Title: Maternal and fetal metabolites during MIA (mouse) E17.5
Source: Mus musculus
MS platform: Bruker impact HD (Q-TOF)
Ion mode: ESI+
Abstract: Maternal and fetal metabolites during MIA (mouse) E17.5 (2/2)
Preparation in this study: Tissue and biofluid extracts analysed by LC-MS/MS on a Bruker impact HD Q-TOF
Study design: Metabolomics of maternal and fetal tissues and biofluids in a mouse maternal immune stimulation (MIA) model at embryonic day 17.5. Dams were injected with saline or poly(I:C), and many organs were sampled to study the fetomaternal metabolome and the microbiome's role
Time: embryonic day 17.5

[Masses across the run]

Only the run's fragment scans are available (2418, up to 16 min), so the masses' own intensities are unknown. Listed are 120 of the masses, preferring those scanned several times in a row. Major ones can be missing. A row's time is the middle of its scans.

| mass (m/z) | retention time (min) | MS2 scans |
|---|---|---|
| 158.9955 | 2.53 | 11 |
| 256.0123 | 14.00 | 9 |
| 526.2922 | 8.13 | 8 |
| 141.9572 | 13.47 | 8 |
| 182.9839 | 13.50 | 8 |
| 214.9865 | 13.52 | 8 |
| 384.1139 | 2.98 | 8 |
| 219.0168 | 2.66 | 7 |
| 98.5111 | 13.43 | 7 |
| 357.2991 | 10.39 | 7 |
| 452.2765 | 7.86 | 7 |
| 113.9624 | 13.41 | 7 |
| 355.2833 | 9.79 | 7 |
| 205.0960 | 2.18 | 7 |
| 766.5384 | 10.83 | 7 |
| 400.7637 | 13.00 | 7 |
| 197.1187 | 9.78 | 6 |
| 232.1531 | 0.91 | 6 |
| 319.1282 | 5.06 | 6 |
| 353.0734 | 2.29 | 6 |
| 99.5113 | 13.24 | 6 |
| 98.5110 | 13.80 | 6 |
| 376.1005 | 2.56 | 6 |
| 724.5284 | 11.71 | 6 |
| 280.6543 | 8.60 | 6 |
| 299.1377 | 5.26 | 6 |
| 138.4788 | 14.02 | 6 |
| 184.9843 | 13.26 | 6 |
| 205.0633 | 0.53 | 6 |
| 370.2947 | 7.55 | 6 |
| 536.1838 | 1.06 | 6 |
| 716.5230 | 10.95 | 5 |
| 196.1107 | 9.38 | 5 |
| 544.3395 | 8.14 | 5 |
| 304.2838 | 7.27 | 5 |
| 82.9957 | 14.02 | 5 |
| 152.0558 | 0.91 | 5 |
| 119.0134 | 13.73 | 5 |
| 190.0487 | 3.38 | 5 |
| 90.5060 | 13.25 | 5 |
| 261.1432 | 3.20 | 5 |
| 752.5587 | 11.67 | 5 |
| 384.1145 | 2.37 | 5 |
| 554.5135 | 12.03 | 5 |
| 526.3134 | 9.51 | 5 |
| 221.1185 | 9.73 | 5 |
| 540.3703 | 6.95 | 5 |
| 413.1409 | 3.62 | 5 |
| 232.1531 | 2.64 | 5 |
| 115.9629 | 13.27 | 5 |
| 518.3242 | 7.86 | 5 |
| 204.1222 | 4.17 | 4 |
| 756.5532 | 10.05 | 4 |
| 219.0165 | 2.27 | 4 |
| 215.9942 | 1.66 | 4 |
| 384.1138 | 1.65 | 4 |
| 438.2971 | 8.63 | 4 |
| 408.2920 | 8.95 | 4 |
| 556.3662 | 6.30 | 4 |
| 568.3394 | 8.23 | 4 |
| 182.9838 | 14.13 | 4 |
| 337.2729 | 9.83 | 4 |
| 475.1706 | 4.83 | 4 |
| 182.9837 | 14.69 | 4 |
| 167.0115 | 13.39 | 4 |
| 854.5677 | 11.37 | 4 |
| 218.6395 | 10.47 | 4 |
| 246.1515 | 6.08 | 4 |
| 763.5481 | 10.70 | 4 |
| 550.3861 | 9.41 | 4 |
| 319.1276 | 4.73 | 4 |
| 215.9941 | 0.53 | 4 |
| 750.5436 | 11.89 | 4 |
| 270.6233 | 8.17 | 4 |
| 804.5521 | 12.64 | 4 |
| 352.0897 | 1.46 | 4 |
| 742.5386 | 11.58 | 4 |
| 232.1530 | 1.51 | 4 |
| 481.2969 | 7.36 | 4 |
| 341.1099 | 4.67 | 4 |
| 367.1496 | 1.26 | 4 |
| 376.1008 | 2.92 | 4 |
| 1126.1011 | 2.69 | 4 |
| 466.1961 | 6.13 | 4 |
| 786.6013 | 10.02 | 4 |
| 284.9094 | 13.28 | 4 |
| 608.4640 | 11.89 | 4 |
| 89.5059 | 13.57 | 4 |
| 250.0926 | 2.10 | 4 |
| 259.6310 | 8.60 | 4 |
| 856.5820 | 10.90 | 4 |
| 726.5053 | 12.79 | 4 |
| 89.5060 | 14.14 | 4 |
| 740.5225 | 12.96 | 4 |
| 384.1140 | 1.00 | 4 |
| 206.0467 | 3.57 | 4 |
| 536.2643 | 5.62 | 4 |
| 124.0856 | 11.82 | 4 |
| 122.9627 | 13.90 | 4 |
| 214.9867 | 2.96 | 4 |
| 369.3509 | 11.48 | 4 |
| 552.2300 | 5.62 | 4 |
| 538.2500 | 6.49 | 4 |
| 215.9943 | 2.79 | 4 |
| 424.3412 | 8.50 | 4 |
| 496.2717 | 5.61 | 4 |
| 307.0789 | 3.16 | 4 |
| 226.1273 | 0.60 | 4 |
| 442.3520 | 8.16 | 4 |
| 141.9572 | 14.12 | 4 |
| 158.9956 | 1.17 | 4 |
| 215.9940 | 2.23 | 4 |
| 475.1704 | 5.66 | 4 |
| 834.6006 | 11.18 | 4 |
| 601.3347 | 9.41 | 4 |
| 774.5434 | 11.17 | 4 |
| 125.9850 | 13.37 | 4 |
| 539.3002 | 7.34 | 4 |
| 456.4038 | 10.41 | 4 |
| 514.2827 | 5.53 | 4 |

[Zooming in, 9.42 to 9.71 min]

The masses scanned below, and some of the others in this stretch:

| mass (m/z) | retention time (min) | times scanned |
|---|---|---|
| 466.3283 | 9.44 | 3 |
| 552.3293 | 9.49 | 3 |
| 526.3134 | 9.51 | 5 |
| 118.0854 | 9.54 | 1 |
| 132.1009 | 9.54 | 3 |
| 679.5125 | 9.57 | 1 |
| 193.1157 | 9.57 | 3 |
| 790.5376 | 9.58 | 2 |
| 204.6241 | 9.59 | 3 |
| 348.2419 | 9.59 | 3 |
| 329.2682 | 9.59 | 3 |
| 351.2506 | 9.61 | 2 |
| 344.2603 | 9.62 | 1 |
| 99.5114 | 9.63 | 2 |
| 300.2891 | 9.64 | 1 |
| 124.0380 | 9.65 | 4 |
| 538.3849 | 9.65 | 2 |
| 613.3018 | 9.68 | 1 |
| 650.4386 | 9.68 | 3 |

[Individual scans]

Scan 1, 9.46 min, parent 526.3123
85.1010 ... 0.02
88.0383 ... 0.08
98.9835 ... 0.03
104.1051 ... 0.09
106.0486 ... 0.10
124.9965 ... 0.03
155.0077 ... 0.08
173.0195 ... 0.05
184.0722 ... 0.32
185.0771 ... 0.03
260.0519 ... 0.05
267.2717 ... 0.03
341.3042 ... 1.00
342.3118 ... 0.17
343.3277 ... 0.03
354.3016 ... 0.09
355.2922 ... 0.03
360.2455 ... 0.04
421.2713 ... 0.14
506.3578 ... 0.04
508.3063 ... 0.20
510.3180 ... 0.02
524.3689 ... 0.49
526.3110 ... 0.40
[M+H]+ of LPS 18:0, C24H48NO9P. Confidence 0.91.
Peak assignments: 88.0383 = C3H6NO2+; 106.0486 = C3H8NO3+; 173.0195 = C3H10O6P+; 184.0722 = C5H15NO4P+; 260.0519 = C6H15NO8P+; 341.3042 = C21H41O3+ loss of C3H8NO6P; 421.2713 = C21H42O6P+ loss of C3H7NO3; 526.3110 = C24H49NO9P+ (precursor)

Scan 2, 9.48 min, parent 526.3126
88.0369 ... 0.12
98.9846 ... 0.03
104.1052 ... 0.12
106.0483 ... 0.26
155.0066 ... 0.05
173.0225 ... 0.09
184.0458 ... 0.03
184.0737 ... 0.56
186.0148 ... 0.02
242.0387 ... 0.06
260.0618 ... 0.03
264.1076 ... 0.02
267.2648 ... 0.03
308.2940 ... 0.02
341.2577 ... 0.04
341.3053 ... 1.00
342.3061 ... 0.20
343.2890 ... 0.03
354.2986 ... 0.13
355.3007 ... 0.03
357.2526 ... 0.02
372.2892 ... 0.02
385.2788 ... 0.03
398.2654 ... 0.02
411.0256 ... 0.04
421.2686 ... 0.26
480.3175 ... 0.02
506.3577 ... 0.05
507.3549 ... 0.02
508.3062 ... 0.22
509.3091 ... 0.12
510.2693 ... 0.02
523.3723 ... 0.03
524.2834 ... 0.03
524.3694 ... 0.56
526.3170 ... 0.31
Composition C24H49NO9P+; not identified further. This scan alone may not settle the call.

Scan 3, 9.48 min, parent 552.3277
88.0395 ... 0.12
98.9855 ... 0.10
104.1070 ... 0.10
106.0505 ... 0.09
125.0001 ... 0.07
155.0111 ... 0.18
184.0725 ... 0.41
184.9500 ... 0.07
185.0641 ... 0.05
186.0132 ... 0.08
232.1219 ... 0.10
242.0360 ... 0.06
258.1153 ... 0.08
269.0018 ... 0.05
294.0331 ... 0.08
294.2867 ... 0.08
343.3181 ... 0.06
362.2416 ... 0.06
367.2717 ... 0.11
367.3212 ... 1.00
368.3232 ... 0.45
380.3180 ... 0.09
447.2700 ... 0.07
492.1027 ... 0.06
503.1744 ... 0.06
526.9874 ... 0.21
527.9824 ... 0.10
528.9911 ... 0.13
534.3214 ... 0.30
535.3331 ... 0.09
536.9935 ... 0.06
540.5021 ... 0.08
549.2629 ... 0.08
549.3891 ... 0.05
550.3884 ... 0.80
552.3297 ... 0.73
Tentative composition C26H51NO9P+.

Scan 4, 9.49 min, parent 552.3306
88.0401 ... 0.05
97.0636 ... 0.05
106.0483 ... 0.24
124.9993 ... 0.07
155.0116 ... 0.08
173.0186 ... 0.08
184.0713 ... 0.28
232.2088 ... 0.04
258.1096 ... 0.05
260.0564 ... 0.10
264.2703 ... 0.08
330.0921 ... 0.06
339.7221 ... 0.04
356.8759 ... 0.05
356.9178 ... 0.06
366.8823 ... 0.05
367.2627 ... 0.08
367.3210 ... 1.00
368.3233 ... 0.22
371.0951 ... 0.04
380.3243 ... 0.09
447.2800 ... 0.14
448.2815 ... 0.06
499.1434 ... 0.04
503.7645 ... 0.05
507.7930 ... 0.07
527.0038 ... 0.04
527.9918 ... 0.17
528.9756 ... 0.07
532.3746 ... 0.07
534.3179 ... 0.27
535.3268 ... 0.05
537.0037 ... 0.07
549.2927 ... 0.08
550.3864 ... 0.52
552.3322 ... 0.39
Tentative composition C26H51NO9P+. This scan alone may not settle the call.

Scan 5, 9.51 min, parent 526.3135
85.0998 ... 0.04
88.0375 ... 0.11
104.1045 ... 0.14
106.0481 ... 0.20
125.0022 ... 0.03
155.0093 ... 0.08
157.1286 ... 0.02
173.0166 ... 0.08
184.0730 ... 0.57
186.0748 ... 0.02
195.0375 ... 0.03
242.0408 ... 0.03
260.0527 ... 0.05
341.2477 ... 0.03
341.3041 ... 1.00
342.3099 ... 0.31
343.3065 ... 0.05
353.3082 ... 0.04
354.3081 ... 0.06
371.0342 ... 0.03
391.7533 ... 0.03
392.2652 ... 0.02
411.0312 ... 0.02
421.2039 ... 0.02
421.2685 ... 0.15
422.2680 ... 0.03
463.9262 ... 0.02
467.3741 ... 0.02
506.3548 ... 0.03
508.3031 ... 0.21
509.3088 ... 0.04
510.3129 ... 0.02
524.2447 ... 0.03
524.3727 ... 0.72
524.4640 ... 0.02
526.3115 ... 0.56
Probably LPS 18:0, C24H48NO9P, as [M+H]+. Confidence 0.89.
Peak assignments: 155.0093 = C3H8O5P+; 184.0730 = C5H15NO4P+; 341.3041 = C21H41O3+ loss of C3H8NO6P; 421.2685 = C21H42O6P+ loss of C3H7NO3; 508.3031 = C24H47NO8P+ loss of H2O; 526.3115 = C24H49NO9P+ (precursor)

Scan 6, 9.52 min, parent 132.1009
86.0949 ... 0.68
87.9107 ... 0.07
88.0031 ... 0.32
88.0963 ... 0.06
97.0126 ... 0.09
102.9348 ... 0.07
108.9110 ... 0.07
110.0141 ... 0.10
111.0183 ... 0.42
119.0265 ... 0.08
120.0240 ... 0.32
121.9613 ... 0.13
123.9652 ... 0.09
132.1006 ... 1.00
Likely formula C6H13NO2 ([M+H]+, ion C6H14NO2+).

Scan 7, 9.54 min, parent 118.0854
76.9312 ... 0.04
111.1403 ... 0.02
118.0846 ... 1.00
Tentative composition C5H12NO2+. This scan alone may not settle the call.

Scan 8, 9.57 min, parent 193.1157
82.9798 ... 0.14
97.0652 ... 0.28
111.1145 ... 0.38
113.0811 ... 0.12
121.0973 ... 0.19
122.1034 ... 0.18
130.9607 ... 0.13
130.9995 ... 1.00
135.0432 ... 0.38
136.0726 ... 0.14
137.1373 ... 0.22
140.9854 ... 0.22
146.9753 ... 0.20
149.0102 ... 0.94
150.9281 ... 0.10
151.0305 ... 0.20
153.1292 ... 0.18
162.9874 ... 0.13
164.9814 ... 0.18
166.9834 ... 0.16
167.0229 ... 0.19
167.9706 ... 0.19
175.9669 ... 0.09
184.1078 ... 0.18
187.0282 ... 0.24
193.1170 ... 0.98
Small ions: 113.0811 C4H9N4+.

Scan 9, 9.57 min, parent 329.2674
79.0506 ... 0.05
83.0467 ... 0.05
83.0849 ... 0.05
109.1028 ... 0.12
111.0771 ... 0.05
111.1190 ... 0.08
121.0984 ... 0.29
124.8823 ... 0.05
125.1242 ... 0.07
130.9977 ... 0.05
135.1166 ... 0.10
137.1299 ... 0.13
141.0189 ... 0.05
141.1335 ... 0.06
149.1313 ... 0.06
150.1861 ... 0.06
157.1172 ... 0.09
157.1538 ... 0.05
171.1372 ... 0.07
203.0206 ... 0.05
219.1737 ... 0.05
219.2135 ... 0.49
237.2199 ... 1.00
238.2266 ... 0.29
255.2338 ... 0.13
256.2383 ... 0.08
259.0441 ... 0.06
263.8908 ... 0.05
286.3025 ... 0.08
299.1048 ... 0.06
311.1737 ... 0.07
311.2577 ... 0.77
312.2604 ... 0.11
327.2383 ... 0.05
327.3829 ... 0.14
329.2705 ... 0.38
Tentatively the lipid MG 16:1 (C19H36O4, [M+H]+). This scan alone may not settle the call. Confidence 0.54.
Peak assignments: 83.0849 = C6H11+; 135.1166 = C10H15+; 149.1313 = C11H17+; 171.1372 = C10H19O2+ loss of C9H18O2; 237.2199 = C16H29O+ loss of C3H8O3; 311.2577 = C19H35O3+ loss of H2O; 329.2705 = C19H37O4+ (precursor)

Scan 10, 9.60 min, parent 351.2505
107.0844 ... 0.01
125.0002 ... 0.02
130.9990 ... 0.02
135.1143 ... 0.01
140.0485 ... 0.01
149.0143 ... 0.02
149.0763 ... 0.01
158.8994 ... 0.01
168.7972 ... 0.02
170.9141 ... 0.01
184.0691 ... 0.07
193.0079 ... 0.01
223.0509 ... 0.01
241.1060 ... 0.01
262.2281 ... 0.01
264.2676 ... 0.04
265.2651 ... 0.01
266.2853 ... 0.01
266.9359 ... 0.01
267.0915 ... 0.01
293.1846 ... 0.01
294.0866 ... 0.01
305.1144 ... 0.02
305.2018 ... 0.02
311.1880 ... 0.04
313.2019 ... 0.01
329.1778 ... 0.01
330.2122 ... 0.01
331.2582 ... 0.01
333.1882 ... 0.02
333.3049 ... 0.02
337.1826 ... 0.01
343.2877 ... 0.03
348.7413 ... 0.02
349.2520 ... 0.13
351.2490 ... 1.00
Comes out with scan 9, and the two masses fit one molecule, C19H36O4, as [M+H]+ there and [M+Na]+ here. That would make the ion C19H36NaO4+.

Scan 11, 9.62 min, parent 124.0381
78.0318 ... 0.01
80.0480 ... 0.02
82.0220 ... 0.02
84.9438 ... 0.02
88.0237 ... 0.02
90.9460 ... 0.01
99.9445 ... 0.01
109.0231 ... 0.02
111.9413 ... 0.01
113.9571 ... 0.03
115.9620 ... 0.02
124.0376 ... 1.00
Mass differences fit CO2 to 80.0480, CH2O2 to 78.0318.

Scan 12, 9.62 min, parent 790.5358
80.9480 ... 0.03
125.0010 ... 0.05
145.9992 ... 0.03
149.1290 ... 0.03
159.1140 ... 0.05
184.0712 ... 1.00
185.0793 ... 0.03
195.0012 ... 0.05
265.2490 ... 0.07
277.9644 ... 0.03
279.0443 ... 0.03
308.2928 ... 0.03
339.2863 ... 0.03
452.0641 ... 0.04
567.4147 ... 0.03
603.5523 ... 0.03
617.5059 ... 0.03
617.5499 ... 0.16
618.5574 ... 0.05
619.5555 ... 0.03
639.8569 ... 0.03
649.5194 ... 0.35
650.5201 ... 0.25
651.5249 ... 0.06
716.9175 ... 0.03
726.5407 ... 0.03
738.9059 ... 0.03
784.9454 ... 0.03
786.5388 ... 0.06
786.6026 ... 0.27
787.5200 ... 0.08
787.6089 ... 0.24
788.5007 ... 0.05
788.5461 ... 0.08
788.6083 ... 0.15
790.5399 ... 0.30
Composition C45H77NO8P+; not identified further. Confidence 0.98.
Peak assignments: 184.0712 = C5H15NO4P+; 618.5574 = C43H72NO+ loss of C2H5O7P; 649.5194 = C39H72NO4P+•; 790.5399 = C45H77NO8P+ (precursor)

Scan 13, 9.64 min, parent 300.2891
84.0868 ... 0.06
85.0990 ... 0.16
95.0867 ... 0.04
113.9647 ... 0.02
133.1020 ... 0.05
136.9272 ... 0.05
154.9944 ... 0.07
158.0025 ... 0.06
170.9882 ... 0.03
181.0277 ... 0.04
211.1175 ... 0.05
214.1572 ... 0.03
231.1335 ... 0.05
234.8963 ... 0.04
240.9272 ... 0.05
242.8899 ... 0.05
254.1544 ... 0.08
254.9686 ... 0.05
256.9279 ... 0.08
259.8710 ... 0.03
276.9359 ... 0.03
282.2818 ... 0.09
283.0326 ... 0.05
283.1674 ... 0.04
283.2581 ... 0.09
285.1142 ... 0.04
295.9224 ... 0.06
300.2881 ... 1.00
Composition C18H38NO2+; not identified further.

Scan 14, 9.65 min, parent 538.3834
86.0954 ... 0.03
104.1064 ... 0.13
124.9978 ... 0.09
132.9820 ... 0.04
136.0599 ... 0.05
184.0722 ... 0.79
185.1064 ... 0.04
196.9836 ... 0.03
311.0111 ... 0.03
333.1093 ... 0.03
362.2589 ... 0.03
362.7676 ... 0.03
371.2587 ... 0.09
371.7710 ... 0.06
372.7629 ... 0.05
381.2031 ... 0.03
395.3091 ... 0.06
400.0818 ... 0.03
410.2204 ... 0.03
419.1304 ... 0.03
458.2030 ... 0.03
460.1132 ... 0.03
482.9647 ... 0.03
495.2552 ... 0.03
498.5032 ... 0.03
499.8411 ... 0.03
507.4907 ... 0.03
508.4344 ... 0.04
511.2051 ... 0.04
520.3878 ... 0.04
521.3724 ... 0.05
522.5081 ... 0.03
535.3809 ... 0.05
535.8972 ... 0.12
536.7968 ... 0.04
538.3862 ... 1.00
lysophosphatidylcholine; LPC 19:0; C27H56NO7P; [M+H]+.
Peak assignments: 104.1064 = C5H14NO+; 136.0599 = C4H10NO4+; 184.0722 = C5H15NO4P+; 538.3862 = C27H57NO7P+ (precursor)

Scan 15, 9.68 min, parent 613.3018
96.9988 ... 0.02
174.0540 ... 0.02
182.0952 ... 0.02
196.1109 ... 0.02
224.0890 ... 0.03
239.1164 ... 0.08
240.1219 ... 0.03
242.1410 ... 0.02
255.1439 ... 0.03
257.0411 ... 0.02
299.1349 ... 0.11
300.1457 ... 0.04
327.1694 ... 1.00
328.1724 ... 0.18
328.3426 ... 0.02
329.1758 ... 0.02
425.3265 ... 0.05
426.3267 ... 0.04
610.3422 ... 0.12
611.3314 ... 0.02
Likely formula C35H40N4O6 ([M+H]+, ion C35H41N4O6+). Confidence 0.79. Class: Tetrapyrroles and derivatives.
Peak assignments: 239.1164 = C15H15N2O+; 327.1694 = C19H23N2O3+
Candidates for C35H40N4O6 [M+H]+, with the chance of each: C=CC1=C(C)C(=C(C)c2[nH]c(C(C)c3[nH]c(C=C4NC(=O)C(C)=C4C=C)c(C)c3CCC(=O)O)c(CCC(=O)O)c2C)NC1=O (17%); something else (83%)

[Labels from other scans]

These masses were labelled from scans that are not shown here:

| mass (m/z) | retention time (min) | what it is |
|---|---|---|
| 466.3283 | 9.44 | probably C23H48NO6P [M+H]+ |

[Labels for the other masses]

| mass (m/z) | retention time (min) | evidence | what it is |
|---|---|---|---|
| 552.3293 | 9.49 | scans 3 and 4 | tentatively C26H51NO9P+ |
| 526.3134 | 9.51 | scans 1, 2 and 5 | LPS 18:0, C24H48NO9P [M+H]+ |
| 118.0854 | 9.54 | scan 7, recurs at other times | tentatively C5H12NO2+ (perhaps background, or a peak's tail) |
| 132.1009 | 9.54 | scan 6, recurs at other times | probably C6H13NO2 [M+H]+ (perhaps background, or a peak's tail) |
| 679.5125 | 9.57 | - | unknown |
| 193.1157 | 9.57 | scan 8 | unknown |
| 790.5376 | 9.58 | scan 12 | C45H77NO8P+ |
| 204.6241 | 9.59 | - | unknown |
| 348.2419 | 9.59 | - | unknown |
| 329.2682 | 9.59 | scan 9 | tentatively MG 16:1, C19H36O4 [M+H]+ |
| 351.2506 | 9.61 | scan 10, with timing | probably [M+Na]+ of the molecule that gives 329.2682 (tentatively MG 16:1) |
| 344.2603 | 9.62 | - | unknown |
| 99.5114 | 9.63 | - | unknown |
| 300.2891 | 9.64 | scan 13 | probably C18H38NO2+ |
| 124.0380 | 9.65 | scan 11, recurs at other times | unknown (perhaps background, or a peak's tail) |
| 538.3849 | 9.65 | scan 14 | LPC 19:0, C27H56NO7P [M+H]+ |
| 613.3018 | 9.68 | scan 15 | probably C35H40N4O6 [M+H]+ |
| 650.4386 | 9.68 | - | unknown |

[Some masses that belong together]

- At 9.59 min, 2 masses probably come from one molecule, tentatively MG 16:1 (C19H36O4): 329.2682 [M+H]+ and 351.2506 [M+Na]+.